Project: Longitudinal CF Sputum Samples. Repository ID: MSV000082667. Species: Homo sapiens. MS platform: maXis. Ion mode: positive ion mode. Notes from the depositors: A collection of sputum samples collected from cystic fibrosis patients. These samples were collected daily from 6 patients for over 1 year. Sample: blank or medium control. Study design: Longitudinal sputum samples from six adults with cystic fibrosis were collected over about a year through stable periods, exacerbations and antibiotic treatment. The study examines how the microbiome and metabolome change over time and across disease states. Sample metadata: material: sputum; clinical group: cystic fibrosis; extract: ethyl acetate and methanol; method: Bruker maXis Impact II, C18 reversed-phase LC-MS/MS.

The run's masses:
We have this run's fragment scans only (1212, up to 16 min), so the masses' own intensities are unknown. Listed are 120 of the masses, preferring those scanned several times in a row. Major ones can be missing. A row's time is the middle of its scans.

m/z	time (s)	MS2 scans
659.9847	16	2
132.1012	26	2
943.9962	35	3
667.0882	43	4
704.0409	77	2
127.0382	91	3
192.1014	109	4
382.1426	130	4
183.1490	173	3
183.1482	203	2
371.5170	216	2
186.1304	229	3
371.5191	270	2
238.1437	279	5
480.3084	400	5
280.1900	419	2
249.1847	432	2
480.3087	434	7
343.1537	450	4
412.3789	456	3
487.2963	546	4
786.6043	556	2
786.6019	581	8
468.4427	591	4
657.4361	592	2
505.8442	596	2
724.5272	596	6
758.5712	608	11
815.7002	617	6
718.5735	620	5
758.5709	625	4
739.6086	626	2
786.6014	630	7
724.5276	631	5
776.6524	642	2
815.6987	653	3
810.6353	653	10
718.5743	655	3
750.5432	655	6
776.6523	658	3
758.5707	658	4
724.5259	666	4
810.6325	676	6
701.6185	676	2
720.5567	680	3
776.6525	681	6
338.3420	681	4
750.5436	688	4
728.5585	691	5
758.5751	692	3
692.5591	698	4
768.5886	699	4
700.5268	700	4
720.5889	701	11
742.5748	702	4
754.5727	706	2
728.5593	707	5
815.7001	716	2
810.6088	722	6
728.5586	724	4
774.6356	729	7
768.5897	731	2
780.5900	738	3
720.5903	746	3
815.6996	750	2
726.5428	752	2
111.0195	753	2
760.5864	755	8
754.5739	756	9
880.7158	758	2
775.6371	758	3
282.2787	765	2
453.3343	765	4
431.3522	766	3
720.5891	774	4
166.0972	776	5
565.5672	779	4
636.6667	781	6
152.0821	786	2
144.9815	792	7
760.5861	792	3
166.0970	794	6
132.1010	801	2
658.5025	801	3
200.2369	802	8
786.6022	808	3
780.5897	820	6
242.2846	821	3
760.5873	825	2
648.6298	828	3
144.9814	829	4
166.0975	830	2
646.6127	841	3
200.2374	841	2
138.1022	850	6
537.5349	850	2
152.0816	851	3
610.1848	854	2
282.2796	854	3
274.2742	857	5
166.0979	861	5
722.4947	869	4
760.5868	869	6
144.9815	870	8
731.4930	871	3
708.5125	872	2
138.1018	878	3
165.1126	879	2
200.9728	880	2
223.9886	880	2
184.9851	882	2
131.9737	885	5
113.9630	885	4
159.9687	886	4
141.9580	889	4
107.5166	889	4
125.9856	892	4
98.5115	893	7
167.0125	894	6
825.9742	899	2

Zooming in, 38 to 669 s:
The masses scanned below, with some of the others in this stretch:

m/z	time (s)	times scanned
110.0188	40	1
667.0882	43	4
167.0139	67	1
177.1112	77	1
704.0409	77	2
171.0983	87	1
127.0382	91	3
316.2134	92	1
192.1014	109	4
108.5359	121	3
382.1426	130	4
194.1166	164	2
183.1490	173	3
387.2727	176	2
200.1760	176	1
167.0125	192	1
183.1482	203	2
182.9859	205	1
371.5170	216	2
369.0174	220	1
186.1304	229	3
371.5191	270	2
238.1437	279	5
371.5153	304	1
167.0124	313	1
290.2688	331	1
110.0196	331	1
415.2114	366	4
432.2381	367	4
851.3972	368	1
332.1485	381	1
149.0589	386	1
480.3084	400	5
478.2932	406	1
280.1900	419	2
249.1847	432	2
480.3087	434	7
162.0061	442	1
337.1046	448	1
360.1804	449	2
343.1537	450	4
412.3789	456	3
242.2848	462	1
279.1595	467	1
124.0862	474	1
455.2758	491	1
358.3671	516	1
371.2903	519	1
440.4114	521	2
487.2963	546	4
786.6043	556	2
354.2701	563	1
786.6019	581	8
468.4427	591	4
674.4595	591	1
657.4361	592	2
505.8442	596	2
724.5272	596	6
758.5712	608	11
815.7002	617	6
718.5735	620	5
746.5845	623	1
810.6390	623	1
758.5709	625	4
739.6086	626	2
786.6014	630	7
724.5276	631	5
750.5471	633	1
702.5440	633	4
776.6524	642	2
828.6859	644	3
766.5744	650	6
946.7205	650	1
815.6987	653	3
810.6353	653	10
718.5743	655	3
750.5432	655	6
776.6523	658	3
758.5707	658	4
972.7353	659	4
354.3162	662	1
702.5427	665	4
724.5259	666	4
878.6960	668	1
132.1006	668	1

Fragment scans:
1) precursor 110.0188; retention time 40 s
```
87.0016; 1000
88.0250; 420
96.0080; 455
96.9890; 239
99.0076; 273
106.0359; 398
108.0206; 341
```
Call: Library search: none. No formula scored well.

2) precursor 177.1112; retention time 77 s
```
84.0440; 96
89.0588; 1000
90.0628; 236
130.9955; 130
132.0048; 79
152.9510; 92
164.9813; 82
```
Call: The ion at 89.0588 would be the monomer if this is a proton-bound dimer. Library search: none. Candidate ion formulas, none certain: C8H17O4+, score 0.17.

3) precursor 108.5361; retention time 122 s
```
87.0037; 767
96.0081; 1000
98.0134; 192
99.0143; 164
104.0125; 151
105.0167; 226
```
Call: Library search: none. No formula scored well.

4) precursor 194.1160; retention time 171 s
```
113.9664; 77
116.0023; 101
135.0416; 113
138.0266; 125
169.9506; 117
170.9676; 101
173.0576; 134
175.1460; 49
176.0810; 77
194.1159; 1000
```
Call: Tentative composition C11H16NO2+. This scan alone may not settle the call.

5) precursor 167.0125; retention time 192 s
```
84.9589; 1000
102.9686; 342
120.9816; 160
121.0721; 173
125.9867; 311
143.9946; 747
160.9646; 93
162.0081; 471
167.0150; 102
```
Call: Reads as inorganic or metal-containing ion. (p = 0.80)

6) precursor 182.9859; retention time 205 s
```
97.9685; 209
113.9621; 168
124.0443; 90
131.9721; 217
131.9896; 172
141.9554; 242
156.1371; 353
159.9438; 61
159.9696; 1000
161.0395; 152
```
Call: Reads as inorganic or metal-containing ion. (p = 0.80)

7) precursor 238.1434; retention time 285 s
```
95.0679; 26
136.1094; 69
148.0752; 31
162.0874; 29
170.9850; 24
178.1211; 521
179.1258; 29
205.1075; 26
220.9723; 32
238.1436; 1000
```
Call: Likely formula C13H19NO3 ([M+H]+, ion C13H20NO3+). This scan alone may not settle the call. (p = 0.72).
Peaks:
  238.1436 = C13H20NO3+ (precursor)
  178.1211 = C11H16NO+ loss of C2H4O2
  148.0752 = C9H10NO+ loss of C4H10O2

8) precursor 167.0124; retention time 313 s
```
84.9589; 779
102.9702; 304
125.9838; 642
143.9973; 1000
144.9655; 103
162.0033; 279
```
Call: Reads as inorganic or metal-containing ion. (p = 0.80)

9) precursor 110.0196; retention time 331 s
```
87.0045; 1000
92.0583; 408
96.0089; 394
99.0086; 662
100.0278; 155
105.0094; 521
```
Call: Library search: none. No formula scored well.

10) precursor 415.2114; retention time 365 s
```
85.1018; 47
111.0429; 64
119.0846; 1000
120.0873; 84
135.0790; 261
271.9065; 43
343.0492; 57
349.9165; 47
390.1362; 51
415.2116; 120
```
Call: Likely formula C24H30O6 ([M+H]+, ion C24H31O6+). (p = 0.82).
Peaks:
  415.2116 = C24H31O6+ (precursor)
  135.0790 = C9H11O+
  119.0846 = C9H11+
  111.0429 = C6H7O2+
  85.1018 = C6H13+

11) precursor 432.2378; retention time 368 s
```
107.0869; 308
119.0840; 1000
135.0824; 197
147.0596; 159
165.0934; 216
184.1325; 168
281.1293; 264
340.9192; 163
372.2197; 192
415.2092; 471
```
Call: Comes out with scan 10, and the two masses fit one molecule, C24H30O6, as [M+H]+ there and [M+NH4]+ here. The ion is then C24H34NO6+.

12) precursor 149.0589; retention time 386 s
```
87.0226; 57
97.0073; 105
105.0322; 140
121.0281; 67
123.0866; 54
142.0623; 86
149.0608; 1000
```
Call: Likely formula C9H8O2 ([M+H]+, ion C9H9O2+). (p = 0.77).
Candidates for C9H8O2 [M+H]+, with the chance of each:
  Vinyl benzoate, C=COC(=O)c1ccccc1: 43%
  other: 57%
Peaks:
  149.0608 = C9H9O2+ (precursor)
  121.0281 = C7H5O2+ loss of C2H4
  105.0322 = C7H5O+ loss of C2H4O

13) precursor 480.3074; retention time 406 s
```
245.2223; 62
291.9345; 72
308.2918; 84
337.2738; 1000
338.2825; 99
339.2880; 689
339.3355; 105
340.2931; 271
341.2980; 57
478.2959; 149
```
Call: Lipid: LPE 18:1 (C23H46NO7P, [M+H]+).
Peaks:
  339.2880 = C21H39O3+ loss of C2H8NO4P
  338.2825 = C17H41NO3P+ loss of C6H6O4
  337.2738 = C21H37O3+
  308.2918 = C20H38NO+ loss of C3H9O6P

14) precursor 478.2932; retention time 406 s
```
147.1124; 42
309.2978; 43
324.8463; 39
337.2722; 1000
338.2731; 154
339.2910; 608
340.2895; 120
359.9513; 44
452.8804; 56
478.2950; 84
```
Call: Lipid: LPE 18:2 (C23H44NO7P, [M+H]+).
Peaks:
  478.2950 = C23H45NO7P+ (precursor)
  339.2910 = C21H39O3+ loss of C2H6NO4P
  337.2722 = C21H37O3+ loss of C2H8NO4P

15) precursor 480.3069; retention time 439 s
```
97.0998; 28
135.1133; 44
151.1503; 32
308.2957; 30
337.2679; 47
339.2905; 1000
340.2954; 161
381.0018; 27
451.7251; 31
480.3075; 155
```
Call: LPE 18:1, C23H46NO7P, [M+H]+; lysophosphatidylethanolamine by its class-specific fragments.
Peaks:
  480.3075 = C23H47NO7P+ (precursor)
  339.2905 = C21H39O3+ loss of C2H8NO4P

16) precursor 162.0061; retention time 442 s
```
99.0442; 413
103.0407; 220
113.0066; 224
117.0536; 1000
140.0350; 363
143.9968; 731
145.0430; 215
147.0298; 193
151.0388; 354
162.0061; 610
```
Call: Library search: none. No formula scored well.

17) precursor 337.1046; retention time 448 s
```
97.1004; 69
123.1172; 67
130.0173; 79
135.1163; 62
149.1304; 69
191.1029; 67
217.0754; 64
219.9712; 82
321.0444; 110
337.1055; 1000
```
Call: Tentative composition C18H18NaO5+. The call may need more than this one scan.

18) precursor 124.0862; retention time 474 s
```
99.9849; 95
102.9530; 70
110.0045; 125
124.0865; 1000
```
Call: Tentative composition C6H10N3+.

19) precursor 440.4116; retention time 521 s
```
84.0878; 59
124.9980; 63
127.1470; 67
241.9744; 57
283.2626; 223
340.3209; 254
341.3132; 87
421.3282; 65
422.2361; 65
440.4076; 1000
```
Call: Tentative composition C27H54NO3+. The call may need more than this one scan.

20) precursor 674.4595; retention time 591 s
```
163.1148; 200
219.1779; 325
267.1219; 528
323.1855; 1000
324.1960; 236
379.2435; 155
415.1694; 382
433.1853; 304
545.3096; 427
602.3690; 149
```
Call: Tentative composition C39H64NO8+. This ion alone may not settle the call. (p = 0.67).
Peaks:
  602.3690 = C34H52NO8+ loss of C5H12
  545.3096 = C31H45O8+ loss of C8H19N
  433.1853 = C23H29O8+
  379.2435 = C22H35O5+
  324.1960 = C21H26NO2+
  323.1855 = C18H27O5+
  267.1219 = C14H19O5+

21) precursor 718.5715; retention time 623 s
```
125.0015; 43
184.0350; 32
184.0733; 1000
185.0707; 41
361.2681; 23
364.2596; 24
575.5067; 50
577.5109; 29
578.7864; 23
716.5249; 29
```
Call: Lipid: PC O-32:1 (C40H80NO7P, [M+H]+).
Peaks:
  575.5067 = C37H67O4+
  184.0733 = C5H15NO4P+

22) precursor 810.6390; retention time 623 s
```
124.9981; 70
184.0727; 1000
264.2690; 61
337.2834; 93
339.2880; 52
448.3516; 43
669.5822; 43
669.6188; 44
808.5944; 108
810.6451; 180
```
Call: Tentative composition C47H89NO7P+.
Peaks:
  669.6188 = C45H81O3+ loss of C2H8NO4P
  669.5822 = C44H77O4+
  448.3516 = C24H51NO4P+
  339.2880 = C21H39O3+
  337.2834 = C18H42O3P+
  264.2690 = C18H34N+
  184.0727 = C5H15NO4P+
  124.9981 = C2H6O4P+

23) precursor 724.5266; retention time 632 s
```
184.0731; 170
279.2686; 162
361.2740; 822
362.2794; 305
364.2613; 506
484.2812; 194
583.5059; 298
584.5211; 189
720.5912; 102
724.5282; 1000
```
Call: Composition C41H75NO7P+; not identified further. (p = 0.99). Likely class: Glycerophospholipids.
Peaks:
  724.5282 = C41H75NO7P+ (precursor)
  583.5059 = C39H67O3+ loss of C2H8NO4P
  484.2812 = C25H43NO6P+
  361.2740 = C23H37O3+
  279.2686 = C19H35O+
  184.0731 = C5H15NO4P+

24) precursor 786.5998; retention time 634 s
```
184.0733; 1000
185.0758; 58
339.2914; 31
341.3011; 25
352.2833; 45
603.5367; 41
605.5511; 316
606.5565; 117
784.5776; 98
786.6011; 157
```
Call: [M+H]+ of PC 36:2, C44H84NO8P (rule-based lipid annotation).
Peaks:
  786.6011 = C44H85NO8P+ (precursor)
  605.5511 = C39H73O4+ loss of C5H12NO4P
  603.5367 = C39H71O4+ loss of C5H14NO4P
  352.2833 = C21H38NO3+
  184.0733 = C5H15NO4P+

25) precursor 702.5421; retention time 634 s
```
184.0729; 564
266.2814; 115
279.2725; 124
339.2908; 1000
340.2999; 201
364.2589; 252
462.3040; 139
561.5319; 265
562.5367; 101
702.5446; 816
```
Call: Composition C39H77NO7P+; not identified further. (p = 0.98). Likely class: Glycerophospholipids.
Peaks:
  702.5446 = C39H77NO7P+ (precursor)
  561.5319 = C34H74O3P+ loss of C5H3NO4
  364.2589 = C18H39NO4P+
  340.2999 = C24H38N+
  266.2814 = C18H36N+
  184.0729 = C5H15NO4P+

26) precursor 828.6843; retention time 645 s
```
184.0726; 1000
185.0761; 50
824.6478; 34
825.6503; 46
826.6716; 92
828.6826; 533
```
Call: [M+H]+ of PC O-40:2, C48H94NO7P (rule-based lipid annotation).
Peaks:
  828.6826 = C48H95NO7P+ (precursor)
  184.0726 = C5H15NO4P+

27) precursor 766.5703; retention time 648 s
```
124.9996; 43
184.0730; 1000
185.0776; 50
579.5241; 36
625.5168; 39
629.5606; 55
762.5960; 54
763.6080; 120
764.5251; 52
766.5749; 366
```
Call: Lipid: PC O-36:5 (C44H80NO7P, [M+H]+).
Peaks:
  766.5749 = C44H81NO7P+ (precursor)
  629.5606 = C38H78O4P+ loss of C6H3NO3
  184.0730 = C5H15NO4P+
  124.9996 = C2H6O4P+

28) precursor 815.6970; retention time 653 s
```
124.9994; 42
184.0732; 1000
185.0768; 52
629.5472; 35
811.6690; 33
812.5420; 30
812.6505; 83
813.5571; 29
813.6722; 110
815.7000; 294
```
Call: Level 3: SM 42:1;O2 | C47H95N2O6P | [M+H]+.
Peaks:
  815.7000 = C47H96N2O6P+ (precursor)
  184.0732 = C5H15NO4P+
  124.9994 = C2H6O4P+

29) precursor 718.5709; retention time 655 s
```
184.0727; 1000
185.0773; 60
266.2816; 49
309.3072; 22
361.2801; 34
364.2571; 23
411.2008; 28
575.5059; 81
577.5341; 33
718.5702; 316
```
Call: [M+H]+ of PC O-32:1, C40H80NO7P (rule-based lipid annotation).
Peaks:
  718.5702 = C40H81NO7P+ (precursor)
  575.5059 = C37H67O4+
  266.2816 = C18H36N+
  184.0727 = C5H15NO4P+

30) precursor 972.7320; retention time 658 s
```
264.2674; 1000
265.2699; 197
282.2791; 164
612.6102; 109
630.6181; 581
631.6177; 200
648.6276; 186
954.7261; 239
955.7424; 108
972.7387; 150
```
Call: Likely formula C54H101NO13 ([M+H]+, ion C54H102NO13+). (p = 0.95). Likely class: Sphingolipids.
Peaks:
  972.7387 = C54H102NO13+ (precursor)
  954.7261 = C54H100NO12+ loss of H2O
  648.6276 = C42H82NO3+
  630.6181 = C42H80NO2+
  612.6102 = C42H78NO+
  282.2791 = C18H36NO+
  264.2674 = C18H34N+

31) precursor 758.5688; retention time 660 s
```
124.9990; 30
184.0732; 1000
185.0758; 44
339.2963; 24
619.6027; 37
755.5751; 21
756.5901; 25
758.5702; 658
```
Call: PC 34:2, C42H80NO8P, [M+H]+; phosphatidylcholine by its class-specific fragments.
Peaks:
  758.5702 = C42H81NO8P+ (precursor)
  184.0732 = C5H15NO4P+

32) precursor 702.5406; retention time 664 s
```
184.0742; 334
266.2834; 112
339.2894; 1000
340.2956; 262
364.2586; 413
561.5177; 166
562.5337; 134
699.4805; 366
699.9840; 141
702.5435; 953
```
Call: Composition C39H77NO7P+; not identified further. (p = 1.00). Likely class: Glycerophospholipids.
Peaks:
  702.5435 = C39H77NO7P+ (precursor)
  562.5337 = C33H73NO3P+ loss of C6H4O4
  364.2586 = C18H39NO4P+
  339.2894 = C21H39O3+
  266.2834 = C18H36N+

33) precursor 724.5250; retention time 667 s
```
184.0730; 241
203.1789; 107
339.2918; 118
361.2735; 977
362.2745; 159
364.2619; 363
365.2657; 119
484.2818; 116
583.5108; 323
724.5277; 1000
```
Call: Composition C39H76NNaO7P+; not identified further. This ion alone may not settle the call. (p = 0.96).
Peaks:
  724.5277 = C39H76NNaO7P+ (precursor)
  484.2818 = C23H44NNaO6P+
  203.1789 = C15H23+

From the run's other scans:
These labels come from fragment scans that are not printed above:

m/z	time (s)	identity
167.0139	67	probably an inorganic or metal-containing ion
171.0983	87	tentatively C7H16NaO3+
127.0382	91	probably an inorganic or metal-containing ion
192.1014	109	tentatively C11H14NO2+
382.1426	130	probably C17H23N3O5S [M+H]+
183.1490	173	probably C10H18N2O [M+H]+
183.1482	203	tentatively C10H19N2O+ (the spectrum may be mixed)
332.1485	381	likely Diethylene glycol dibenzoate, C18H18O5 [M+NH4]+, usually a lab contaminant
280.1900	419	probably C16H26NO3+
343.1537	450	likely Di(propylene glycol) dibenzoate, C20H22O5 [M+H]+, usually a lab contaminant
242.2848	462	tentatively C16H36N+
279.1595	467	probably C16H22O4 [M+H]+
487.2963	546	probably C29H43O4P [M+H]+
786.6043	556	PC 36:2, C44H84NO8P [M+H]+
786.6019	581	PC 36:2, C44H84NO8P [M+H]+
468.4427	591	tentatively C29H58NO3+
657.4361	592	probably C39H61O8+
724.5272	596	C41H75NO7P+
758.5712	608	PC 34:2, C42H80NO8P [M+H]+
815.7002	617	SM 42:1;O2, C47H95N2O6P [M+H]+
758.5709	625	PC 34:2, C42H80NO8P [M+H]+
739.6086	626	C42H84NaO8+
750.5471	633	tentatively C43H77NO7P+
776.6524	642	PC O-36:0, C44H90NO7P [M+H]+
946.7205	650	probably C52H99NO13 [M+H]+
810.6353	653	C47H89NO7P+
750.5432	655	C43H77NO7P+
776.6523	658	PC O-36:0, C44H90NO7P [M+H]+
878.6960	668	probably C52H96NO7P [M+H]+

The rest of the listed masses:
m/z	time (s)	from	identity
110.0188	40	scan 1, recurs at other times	unknown (perhaps background, or a peak's tail)
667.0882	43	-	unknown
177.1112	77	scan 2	unknown
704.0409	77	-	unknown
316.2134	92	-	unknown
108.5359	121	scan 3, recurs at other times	unknown (perhaps background, or a peak's tail)
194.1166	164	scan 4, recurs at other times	tentatively C11H16NO2+ (perhaps background, or a peak's tail)
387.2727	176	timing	probably [2M+Na]+ of the molecule that gives 183.1490 (C10H18N2O)
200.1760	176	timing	probably [M+NH4]+ of the molecule that gives 183.1490 (C10H18N2O)
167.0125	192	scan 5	probably an inorganic or metal-containing ion
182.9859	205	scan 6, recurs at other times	probably an inorganic or metal-containing ion (perhaps background, or a peak's tail)
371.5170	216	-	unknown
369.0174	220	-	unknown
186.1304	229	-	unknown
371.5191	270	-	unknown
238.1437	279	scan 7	probably C13H19NO3 [M+H]+
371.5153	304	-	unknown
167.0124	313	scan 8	probably an inorganic or metal-containing ion
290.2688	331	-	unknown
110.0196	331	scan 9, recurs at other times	unknown (perhaps background, or a peak's tail)
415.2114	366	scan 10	probably C24H30O6 [M+H]+
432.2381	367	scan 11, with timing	probably [M+NH4]+ of the molecule that gives 415.2114 (C24H30O6)
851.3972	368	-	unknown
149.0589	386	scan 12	probably C9H8O2 [M+H]+
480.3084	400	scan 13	LPE 18:1, C23H46NO7P [M+H]+
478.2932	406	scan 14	LPE 18:2, C23H44NO7P [M+H]+
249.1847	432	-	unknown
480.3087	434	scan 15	LPE 18:1, C23H46NO7P [M+H]+
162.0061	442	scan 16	unknown
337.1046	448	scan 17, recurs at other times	tentatively C18H18NaO5+ (perhaps background, or a peak's tail)
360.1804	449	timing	probably [M+NH4]+ of the molecule that gives 343.1537 (likely Di(propylene glycol) dibenzoate), usually a lab contaminant
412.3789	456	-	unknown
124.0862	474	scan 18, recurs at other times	tentatively C6H10N3+ (perhaps background, or a peak's tail)
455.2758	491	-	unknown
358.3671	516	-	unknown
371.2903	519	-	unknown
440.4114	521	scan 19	tentatively C27H54NO3+
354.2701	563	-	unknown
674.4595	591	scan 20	tentatively C39H64NO8+
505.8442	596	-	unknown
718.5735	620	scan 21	PC O-32:1, C40H80NO7P [M+H]+
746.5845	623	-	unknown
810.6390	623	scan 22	tentatively C47H89NO7P+
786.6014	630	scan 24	PC 36:2, C44H84NO8P [M+H]+
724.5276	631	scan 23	C41H75NO7P+
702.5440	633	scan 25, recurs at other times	C39H77NO7P+ (perhaps background, or a peak's tail)
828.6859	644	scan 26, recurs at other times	PC O-40:2, C48H94NO7P [M+H]+ (perhaps background, or a peak's tail)
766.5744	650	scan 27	PC O-36:5, C44H80NO7P [M+H]+
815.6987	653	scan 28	SM 42:1;O2, C47H95N2O6P [M+H]+
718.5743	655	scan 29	PC O-32:1, C40H80NO7P [M+H]+
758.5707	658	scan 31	PC 34:2, C42H80NO8P [M+H]+
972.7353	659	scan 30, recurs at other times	probably C54H101NO13 [M+H]+ (perhaps background, or a peak's tail)
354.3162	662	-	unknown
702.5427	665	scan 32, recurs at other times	C39H77NO7P+ (perhaps background, or a peak's tail)
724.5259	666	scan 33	probably C39H76NNaO7P+
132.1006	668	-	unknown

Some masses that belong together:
- At 173 s, 3 masses probably come from one molecule, C10H18N2O: 183.1490 [M+H]+, 200.1760 [M+NH4]+ and 387.2727 [2M+Na]+.
- At 366 s, 2 masses probably come from one molecule, C24H30O6: 415.2114 [M+H]+ and 432.2381 [M+NH4]+.
- At 450 s, 2 masses probably come from one molecule, likely Di(propylene glycol) dibenzoate (C20H22O5), usually a lab contaminant: 343.1537 [M+H]+ and 360.1804 [M+NH4]+.